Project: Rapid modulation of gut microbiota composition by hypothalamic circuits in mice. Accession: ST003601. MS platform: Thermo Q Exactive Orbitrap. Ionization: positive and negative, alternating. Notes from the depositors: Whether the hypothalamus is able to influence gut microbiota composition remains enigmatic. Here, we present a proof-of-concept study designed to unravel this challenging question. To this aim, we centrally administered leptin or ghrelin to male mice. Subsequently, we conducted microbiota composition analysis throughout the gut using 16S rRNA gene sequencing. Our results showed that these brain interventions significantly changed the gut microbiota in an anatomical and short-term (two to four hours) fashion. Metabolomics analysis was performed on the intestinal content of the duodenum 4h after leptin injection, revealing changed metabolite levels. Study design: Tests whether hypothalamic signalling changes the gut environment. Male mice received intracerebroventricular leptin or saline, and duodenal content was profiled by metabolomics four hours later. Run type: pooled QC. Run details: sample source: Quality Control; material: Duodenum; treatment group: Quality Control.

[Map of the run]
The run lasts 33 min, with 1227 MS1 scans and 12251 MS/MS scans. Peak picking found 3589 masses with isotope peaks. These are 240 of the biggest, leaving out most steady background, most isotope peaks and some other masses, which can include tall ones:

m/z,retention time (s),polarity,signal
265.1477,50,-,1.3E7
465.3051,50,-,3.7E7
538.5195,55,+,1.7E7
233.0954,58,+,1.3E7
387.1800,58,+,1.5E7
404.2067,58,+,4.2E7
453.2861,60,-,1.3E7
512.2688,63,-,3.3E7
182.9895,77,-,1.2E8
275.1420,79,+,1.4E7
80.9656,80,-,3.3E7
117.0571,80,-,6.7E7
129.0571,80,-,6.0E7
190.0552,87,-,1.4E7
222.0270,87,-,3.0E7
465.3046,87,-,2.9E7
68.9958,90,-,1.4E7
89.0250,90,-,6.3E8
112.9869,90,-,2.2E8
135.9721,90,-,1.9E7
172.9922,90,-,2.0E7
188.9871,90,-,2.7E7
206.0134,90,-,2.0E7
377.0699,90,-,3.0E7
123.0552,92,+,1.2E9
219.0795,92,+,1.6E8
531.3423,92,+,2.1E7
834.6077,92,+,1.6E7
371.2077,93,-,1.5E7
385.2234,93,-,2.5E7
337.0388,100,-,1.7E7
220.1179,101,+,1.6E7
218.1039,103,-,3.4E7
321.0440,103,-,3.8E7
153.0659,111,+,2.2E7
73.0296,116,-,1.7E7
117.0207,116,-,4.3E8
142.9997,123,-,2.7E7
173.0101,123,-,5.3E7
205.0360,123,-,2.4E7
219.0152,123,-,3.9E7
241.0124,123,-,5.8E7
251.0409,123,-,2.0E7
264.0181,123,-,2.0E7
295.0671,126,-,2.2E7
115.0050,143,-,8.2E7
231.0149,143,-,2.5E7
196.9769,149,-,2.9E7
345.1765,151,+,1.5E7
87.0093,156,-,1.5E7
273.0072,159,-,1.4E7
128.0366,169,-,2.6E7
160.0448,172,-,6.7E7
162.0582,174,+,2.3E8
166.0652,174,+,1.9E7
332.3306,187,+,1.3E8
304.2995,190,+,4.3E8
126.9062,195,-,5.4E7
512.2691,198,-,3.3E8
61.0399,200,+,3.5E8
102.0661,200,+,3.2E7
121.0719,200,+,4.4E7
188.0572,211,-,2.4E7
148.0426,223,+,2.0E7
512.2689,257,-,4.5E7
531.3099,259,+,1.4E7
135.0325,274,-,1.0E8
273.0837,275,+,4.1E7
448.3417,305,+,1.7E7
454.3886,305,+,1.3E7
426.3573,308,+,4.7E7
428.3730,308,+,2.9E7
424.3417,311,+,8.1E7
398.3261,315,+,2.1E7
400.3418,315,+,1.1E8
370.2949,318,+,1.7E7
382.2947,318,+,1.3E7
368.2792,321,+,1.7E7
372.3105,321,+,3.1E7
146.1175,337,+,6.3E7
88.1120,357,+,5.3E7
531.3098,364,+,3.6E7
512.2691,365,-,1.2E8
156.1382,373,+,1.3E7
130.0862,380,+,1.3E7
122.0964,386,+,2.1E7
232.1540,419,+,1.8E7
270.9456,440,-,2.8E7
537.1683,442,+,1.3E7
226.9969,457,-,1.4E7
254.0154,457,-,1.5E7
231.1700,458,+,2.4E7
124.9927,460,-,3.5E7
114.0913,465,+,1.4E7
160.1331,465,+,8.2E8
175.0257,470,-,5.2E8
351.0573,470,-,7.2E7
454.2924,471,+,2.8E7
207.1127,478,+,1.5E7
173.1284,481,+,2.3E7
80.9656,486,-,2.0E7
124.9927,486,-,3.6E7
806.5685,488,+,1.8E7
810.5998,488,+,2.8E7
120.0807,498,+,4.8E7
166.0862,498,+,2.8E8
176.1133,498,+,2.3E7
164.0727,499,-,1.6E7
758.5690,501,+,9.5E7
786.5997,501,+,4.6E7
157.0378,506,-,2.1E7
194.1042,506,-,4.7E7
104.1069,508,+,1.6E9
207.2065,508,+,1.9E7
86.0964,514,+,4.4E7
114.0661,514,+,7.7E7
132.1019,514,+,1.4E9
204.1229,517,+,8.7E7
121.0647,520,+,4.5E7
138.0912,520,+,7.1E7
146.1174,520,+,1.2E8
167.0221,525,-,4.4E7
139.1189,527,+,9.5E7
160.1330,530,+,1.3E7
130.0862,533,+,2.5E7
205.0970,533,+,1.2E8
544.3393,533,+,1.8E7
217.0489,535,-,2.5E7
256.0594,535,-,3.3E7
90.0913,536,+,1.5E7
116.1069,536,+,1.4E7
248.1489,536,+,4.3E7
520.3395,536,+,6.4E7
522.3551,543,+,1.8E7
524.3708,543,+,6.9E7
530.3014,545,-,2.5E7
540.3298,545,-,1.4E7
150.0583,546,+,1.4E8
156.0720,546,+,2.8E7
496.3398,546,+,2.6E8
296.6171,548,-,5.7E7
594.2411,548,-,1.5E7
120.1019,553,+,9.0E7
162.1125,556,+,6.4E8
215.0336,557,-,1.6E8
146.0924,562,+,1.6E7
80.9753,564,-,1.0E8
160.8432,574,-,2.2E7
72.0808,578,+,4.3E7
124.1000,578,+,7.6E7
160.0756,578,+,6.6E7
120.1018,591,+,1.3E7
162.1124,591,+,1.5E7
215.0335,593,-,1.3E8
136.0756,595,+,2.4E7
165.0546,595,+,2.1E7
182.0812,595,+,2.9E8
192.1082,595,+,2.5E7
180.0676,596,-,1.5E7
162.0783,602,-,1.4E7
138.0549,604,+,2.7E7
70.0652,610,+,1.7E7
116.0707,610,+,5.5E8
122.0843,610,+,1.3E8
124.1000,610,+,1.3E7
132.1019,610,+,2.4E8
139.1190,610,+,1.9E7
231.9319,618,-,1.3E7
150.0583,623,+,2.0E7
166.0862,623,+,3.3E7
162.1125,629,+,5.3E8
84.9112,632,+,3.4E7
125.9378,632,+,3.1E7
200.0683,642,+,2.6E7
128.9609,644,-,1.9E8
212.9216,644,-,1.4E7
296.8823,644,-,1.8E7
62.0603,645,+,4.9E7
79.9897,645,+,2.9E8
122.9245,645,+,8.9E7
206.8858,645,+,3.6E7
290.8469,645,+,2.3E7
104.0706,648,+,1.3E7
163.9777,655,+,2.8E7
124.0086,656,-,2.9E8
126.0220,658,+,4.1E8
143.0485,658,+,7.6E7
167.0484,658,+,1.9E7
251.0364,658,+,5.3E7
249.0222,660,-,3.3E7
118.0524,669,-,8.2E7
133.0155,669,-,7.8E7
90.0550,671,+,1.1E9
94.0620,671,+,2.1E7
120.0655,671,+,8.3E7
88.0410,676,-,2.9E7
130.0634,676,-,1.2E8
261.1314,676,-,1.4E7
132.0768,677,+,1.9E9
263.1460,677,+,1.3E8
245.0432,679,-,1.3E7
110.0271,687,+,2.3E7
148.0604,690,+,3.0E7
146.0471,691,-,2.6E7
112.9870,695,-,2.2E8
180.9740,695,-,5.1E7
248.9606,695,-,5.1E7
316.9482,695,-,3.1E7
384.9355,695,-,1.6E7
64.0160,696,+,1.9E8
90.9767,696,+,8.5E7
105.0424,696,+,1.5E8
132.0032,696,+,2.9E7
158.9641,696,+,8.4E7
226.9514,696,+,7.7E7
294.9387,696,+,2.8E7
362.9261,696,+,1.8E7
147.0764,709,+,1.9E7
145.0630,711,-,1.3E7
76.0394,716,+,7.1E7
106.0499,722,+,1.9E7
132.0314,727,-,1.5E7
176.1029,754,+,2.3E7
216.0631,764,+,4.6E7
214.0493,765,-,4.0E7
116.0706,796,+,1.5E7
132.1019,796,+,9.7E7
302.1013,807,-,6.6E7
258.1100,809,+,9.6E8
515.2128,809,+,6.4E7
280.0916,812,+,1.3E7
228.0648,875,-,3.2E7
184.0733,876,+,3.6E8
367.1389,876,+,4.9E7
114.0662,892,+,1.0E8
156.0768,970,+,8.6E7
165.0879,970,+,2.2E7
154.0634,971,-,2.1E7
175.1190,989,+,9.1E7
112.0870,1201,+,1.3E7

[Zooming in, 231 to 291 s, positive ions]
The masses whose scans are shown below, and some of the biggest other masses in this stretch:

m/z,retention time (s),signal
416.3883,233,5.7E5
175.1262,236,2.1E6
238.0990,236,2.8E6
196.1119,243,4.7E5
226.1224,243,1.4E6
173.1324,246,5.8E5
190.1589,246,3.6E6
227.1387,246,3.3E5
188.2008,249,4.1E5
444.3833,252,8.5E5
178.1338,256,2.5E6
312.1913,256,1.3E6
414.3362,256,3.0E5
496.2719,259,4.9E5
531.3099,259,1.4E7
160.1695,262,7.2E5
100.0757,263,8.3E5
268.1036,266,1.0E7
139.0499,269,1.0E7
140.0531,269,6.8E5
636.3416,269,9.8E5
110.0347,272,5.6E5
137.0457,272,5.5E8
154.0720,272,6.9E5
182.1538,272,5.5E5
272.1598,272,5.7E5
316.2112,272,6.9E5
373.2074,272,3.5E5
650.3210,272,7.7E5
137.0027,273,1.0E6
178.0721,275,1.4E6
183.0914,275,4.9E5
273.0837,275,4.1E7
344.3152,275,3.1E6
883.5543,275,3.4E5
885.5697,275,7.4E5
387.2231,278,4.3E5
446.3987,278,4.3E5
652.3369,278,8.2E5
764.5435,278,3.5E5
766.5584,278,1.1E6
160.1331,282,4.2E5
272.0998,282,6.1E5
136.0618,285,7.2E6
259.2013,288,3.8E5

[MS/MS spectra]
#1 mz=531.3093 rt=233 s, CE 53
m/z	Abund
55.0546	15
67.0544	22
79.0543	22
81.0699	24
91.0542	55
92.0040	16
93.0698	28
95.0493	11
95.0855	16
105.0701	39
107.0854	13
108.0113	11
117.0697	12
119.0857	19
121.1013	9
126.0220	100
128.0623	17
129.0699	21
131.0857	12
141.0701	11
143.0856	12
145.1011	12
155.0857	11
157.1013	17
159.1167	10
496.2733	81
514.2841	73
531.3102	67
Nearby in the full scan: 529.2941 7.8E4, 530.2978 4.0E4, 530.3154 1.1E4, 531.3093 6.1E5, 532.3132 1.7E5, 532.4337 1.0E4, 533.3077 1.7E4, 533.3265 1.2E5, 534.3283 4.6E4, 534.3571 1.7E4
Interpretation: Assigned ions: 514.2841 C26H44NO7S+, 496.2733 C26H42NO6S+, 126.0220 C2H8NO3S+, 105.0701 C8H9+, 93.0698 C7H9+, 91.0542 C7H7+. Best formula C26H43NO7S as [M+NH4]+; not identified further.

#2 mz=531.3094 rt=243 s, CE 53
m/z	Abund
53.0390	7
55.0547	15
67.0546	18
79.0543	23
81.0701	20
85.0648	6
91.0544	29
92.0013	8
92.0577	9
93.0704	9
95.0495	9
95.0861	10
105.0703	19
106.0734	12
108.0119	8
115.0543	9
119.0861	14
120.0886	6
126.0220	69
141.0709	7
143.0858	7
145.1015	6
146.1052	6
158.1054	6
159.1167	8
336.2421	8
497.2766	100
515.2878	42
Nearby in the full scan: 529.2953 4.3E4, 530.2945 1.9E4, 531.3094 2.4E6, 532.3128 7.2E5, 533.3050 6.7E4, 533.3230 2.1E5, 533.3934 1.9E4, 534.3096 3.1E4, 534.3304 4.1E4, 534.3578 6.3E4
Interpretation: Tentative composition C26H47N2O7S+. This ion alone may not settle the call.

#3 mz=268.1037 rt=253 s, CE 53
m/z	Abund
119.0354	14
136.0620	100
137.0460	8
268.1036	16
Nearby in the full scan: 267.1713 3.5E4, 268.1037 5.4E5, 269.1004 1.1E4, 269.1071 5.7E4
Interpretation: Peaks explained: 137.0460 C5H5N4O+, 136.0620 C5H6N5+, 119.0354 C5H3N4+. Putatively Adenosine (C10H13N5O4, [M+H]+): Nc1ncnc2c1ncn2C1OC(CO)C(O)C1O Regioisomers cannot be ruled out by MS2.

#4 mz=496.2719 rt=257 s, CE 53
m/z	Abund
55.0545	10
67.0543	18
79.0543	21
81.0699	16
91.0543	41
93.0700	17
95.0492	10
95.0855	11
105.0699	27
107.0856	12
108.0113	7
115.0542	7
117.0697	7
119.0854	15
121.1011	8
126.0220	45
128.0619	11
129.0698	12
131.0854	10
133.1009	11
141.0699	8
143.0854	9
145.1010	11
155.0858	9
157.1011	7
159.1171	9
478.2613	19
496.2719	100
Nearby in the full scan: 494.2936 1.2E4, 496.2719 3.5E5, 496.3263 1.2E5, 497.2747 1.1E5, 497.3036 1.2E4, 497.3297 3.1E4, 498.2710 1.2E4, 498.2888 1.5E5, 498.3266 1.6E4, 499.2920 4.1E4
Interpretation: This mass peaks at the same time as that of scan 1, and together they fit one molecule, C26H43NO7S, as [M+NH4]+ there and [M+H-H2O]+ here. That would make the ion C26H42NO6S+.

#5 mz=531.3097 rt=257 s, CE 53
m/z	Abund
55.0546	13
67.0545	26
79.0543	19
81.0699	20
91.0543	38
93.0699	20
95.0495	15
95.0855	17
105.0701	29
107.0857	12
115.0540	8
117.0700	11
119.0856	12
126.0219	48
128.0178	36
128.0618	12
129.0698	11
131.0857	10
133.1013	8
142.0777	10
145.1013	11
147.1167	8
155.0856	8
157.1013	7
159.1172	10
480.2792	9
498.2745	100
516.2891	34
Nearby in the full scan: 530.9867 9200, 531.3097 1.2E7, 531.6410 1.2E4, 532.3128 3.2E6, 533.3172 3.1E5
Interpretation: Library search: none. No confident formula. Fragments with one fitting formula: 105.0701 C8H9+, 93.0699 C7H9+, 91.0543 C7H7+, 81.0699 C6H9+, 67.0545 C5H7+. Possible markers: 91.0543 (benzyl or tropylium).

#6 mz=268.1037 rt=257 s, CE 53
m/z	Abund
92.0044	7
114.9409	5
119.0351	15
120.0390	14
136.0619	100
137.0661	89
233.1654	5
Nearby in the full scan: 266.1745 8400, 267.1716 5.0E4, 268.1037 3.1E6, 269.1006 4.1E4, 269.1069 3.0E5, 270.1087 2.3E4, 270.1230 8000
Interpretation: [M+H]+ of C10H13N5O4, probably Adenosine, Nc1ncnc2c1ncn2C1OC(CO)C(O)C1O. A better scan would help confirm this.
Candidates for C10H13N5O4 [M+H]+, with the chance of each:
85% Adenosine, Nc1ncnc2c1ncn2C1OC(CO)C(O)C1O
15% none of these

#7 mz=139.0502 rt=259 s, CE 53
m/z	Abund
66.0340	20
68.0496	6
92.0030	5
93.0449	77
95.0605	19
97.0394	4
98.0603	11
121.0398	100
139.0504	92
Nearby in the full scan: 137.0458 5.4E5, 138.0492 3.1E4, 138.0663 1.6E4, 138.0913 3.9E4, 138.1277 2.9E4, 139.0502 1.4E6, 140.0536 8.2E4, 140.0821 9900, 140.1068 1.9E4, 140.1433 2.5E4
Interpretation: Fragment formulas: 121.0398 C6H5N2O+, 93.0449 C5H5N2+, 66.0340 C4H4N+. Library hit: Urocanic acid; C6H6N2O2; [M+H]+; O=C(O)C=Cc1cnc[nH]1.

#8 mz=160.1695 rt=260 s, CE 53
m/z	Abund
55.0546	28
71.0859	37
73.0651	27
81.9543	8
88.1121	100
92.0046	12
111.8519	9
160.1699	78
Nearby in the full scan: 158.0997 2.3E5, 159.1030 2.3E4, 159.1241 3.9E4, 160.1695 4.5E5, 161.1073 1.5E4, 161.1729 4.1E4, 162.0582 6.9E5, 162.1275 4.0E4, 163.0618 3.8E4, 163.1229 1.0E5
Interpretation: Peaks explained: 88.1121 C5H14N+, 73.0651 C4H9O+, 71.0859 C5H11+, 55.0546 C4H7+. Likely formula C9H21NO ([M+H]+, ion C9H22NO+).
Candidates for C9H21NO [M+H]+, with the chance of each:
16% CCCC(C)NC(C)(C)CO (in silico)
10% 2-methyl-2-(2-methylbutylamino)propan-1-ol, CCC(C)CNC(C)(C)CO
8% 2-methyl-2-(3-methylbutylamino)propan-1-ol, CC(C)CCNC(C)(C)CO
7% 2-methyl-2-(pentylamino)propan-1-ol, CCCCCNC(C)(C)CO
59% none of these

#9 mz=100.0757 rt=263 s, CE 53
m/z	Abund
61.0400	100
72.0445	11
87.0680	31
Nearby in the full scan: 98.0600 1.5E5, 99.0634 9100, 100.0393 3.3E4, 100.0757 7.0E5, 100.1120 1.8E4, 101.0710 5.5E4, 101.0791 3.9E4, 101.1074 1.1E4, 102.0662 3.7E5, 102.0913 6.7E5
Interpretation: The ion is C5H10NO+. Some main peaks are unassigned, so the spectrum may be mixed.

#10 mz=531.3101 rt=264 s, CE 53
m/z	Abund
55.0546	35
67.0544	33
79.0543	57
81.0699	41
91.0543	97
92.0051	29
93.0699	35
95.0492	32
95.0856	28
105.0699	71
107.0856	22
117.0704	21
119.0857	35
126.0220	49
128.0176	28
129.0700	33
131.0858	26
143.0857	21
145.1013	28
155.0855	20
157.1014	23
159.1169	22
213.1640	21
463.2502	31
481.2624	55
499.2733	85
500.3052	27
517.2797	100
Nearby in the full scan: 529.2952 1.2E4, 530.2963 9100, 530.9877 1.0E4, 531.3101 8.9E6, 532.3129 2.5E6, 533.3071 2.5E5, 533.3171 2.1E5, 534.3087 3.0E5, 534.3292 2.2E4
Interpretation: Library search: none. No confident formula. Fragments with one fitting formula: 105.0699 C8H9+, 91.0543 C7H7+, 81.0699 C6H9+, 79.0543 C6H7+, 55.0546 C4H7+. Possible markers: 91.0543 (benzyl or tropylium).

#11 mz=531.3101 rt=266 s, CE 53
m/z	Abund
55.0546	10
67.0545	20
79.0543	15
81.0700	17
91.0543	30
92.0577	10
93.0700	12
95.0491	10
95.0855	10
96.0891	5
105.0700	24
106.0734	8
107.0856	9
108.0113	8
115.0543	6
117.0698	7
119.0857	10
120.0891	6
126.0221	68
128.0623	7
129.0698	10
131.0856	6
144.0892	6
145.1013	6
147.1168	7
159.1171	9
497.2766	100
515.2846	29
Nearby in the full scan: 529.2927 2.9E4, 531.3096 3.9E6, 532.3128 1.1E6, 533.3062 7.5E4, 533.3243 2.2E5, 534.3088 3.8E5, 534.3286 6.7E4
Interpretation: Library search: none. No confident formula. Fragments with one fitting formula: 105.0700 C8H9+, 91.0543 C7H7+, 81.0700 C6H9+, 79.0543 C6H7+, 67.0545 C5H7+. Possible markers: 91.0543 (benzyl or tropylium).

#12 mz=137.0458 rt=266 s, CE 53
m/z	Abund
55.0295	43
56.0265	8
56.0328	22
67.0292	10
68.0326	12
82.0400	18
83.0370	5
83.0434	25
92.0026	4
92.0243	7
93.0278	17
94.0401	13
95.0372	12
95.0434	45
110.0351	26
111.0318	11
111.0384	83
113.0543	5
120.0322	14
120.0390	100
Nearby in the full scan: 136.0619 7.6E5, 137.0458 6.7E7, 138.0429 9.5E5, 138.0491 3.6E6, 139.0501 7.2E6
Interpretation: Peaks explained: 110.0351 C4H4N3O+, 94.0401 C4H4N3+, 92.0243 C4H2N3+, 82.0400 C3H4N3+, 67.0292 C3H3N2+, 55.0295 C2H3N2+. Likely formula C5H4N4O ([M+H]+, ion C5H5N4O+). Some main peaks are unassigned, so the spectrum may be mixed.

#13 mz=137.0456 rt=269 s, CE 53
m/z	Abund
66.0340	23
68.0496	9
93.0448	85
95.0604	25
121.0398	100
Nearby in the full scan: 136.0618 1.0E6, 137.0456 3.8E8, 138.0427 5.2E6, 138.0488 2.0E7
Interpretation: Likely formula C5H4N4O ([M+H]+, ion C5H5N4O+). Some main peaks are unassigned, so the spectrum may be mixed.

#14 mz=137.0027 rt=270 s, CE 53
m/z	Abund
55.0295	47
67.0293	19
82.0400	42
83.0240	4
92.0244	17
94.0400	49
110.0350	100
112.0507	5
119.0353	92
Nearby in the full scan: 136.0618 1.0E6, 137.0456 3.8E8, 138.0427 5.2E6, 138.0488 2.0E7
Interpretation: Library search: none. No confident formula. Fragments with one fitting formula: 92.0244 C4H2N3+, 55.0295 C2H3N2+. The spectrum may be mixed.

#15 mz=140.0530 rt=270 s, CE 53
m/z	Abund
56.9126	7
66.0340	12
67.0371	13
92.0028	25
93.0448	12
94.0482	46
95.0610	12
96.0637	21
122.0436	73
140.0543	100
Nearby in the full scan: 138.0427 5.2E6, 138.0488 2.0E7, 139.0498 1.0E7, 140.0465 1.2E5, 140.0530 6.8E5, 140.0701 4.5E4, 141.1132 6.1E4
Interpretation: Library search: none. No confident formula. Neutral losses: H2O to 122.0436, CO2 to 96.0637, CH2O2 to 94.0482. Fragments with one fitting formula: 66.0340 C4H4N+.

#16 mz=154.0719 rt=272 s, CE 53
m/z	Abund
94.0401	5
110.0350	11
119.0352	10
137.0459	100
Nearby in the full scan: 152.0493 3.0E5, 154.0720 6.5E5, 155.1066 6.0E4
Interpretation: Appears at about the same time as scan 12, and the two masses fit one molecule, C5H4N4O, as [M+H]+ there and [M+NH4]+ here. The ion is then C5H8N5O+.

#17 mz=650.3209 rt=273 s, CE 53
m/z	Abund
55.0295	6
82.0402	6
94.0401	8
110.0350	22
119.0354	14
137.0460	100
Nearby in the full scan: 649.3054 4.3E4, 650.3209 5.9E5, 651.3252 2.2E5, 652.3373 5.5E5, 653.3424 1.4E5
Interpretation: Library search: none. No confident formula. Fragments with one fitting formula: 137.0460 C5H5N4O+, 119.0354 C5H3N4+, 110.0350 C4H4N3O+, 94.0401 C4H4N3+, 55.0295 C2H3N2+.

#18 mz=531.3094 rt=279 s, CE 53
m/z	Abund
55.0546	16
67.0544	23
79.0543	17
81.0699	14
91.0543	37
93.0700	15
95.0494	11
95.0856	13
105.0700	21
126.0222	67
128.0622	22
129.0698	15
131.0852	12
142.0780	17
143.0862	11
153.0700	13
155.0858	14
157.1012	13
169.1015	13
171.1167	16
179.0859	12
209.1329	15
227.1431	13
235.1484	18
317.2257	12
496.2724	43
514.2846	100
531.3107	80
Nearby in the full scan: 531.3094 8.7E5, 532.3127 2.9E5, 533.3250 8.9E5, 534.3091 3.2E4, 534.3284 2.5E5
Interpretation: Tentative composition C26H47N2O7S+. This ion alone may not settle the call.

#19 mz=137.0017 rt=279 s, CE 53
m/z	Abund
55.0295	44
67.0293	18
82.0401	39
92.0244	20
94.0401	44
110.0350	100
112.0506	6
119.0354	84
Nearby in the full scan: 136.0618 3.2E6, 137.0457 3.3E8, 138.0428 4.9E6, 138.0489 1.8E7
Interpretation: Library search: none. No confident formula. Fragments with one fitting formula: 55.0295 C2H3N2+. The spectrum may be mixed.

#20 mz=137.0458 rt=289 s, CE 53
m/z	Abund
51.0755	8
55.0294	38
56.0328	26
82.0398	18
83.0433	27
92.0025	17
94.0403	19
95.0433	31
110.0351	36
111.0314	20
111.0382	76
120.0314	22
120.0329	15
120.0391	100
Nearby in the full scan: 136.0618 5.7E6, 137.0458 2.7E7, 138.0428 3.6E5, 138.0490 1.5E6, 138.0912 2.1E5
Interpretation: Fragment formulas: 110.0351 C4H4N3O+, 94.0403 C4H4N3+, 82.0398 C3H4N3+, 55.0294 C2H3N2+. Likely formula C5H4N4O ([M+H]+, ion C5H5N4O+). Some main peaks are unassigned, so the spectrum may be mixed.

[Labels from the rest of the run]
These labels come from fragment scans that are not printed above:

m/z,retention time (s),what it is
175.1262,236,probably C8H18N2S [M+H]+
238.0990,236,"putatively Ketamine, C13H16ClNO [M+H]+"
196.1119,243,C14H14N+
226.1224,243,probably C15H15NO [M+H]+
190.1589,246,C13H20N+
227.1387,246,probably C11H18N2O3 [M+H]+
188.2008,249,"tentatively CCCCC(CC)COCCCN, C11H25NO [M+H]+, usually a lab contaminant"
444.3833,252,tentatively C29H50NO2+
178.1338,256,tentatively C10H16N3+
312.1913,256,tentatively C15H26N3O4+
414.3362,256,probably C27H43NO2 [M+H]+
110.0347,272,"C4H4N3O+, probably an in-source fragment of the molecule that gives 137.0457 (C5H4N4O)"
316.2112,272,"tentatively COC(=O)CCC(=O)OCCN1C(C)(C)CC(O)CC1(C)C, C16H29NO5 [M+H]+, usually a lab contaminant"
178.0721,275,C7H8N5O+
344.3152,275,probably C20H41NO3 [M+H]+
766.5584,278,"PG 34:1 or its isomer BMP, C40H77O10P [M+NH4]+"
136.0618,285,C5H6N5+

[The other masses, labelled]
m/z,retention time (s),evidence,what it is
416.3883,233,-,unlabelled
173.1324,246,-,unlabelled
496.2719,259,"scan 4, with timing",probably [M+H-H2O]+ of the molecule that gives 531.3099 (C26H43NO7S)
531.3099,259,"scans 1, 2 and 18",probably C26H43NO7S [M+NH4]+
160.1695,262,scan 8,probably C9H21NO [M+H]+
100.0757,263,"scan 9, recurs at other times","probably C5H10NO+ (the spectrum may be mixed) (perhaps background, or a peak's tail)"
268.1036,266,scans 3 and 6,"putatively Adenosine, C10H13N5O4 [M+H]+"
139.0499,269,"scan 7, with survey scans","probably an isotope peak of 137.0457, and not the ion that its scan alone suggests"
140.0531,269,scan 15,unlabelled
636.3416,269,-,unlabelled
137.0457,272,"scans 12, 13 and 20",probably C5H4N4O [M+H]+ (the spectrum may be mixed)
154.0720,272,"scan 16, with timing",probably [M+NH4]+ of the molecule that gives 137.0457 (C5H4N4O)
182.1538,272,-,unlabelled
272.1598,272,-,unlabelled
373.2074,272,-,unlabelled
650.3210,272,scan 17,unlabelled
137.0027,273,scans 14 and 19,unlabelled
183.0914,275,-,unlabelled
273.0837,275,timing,probably [2M+H]+ of the molecule that gives 137.0457 (C5H4N4O)
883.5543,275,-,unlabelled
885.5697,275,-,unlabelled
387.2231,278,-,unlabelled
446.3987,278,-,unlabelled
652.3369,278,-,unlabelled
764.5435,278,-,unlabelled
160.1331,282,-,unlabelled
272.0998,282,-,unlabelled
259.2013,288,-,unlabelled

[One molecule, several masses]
- At 259 s, 2 masses probably come from one molecule, C26H43NO7S: 531.3099 [M+NH4]+ and 496.2719 [M+H-H2O]+.
- At 272 s, 4 masses probably come from one molecule, C5H4N4O: 137.0457 [M+H]+, 154.0720 [M+NH4]+, 273.0837 [2M+H]+ and 110.0347 fragment.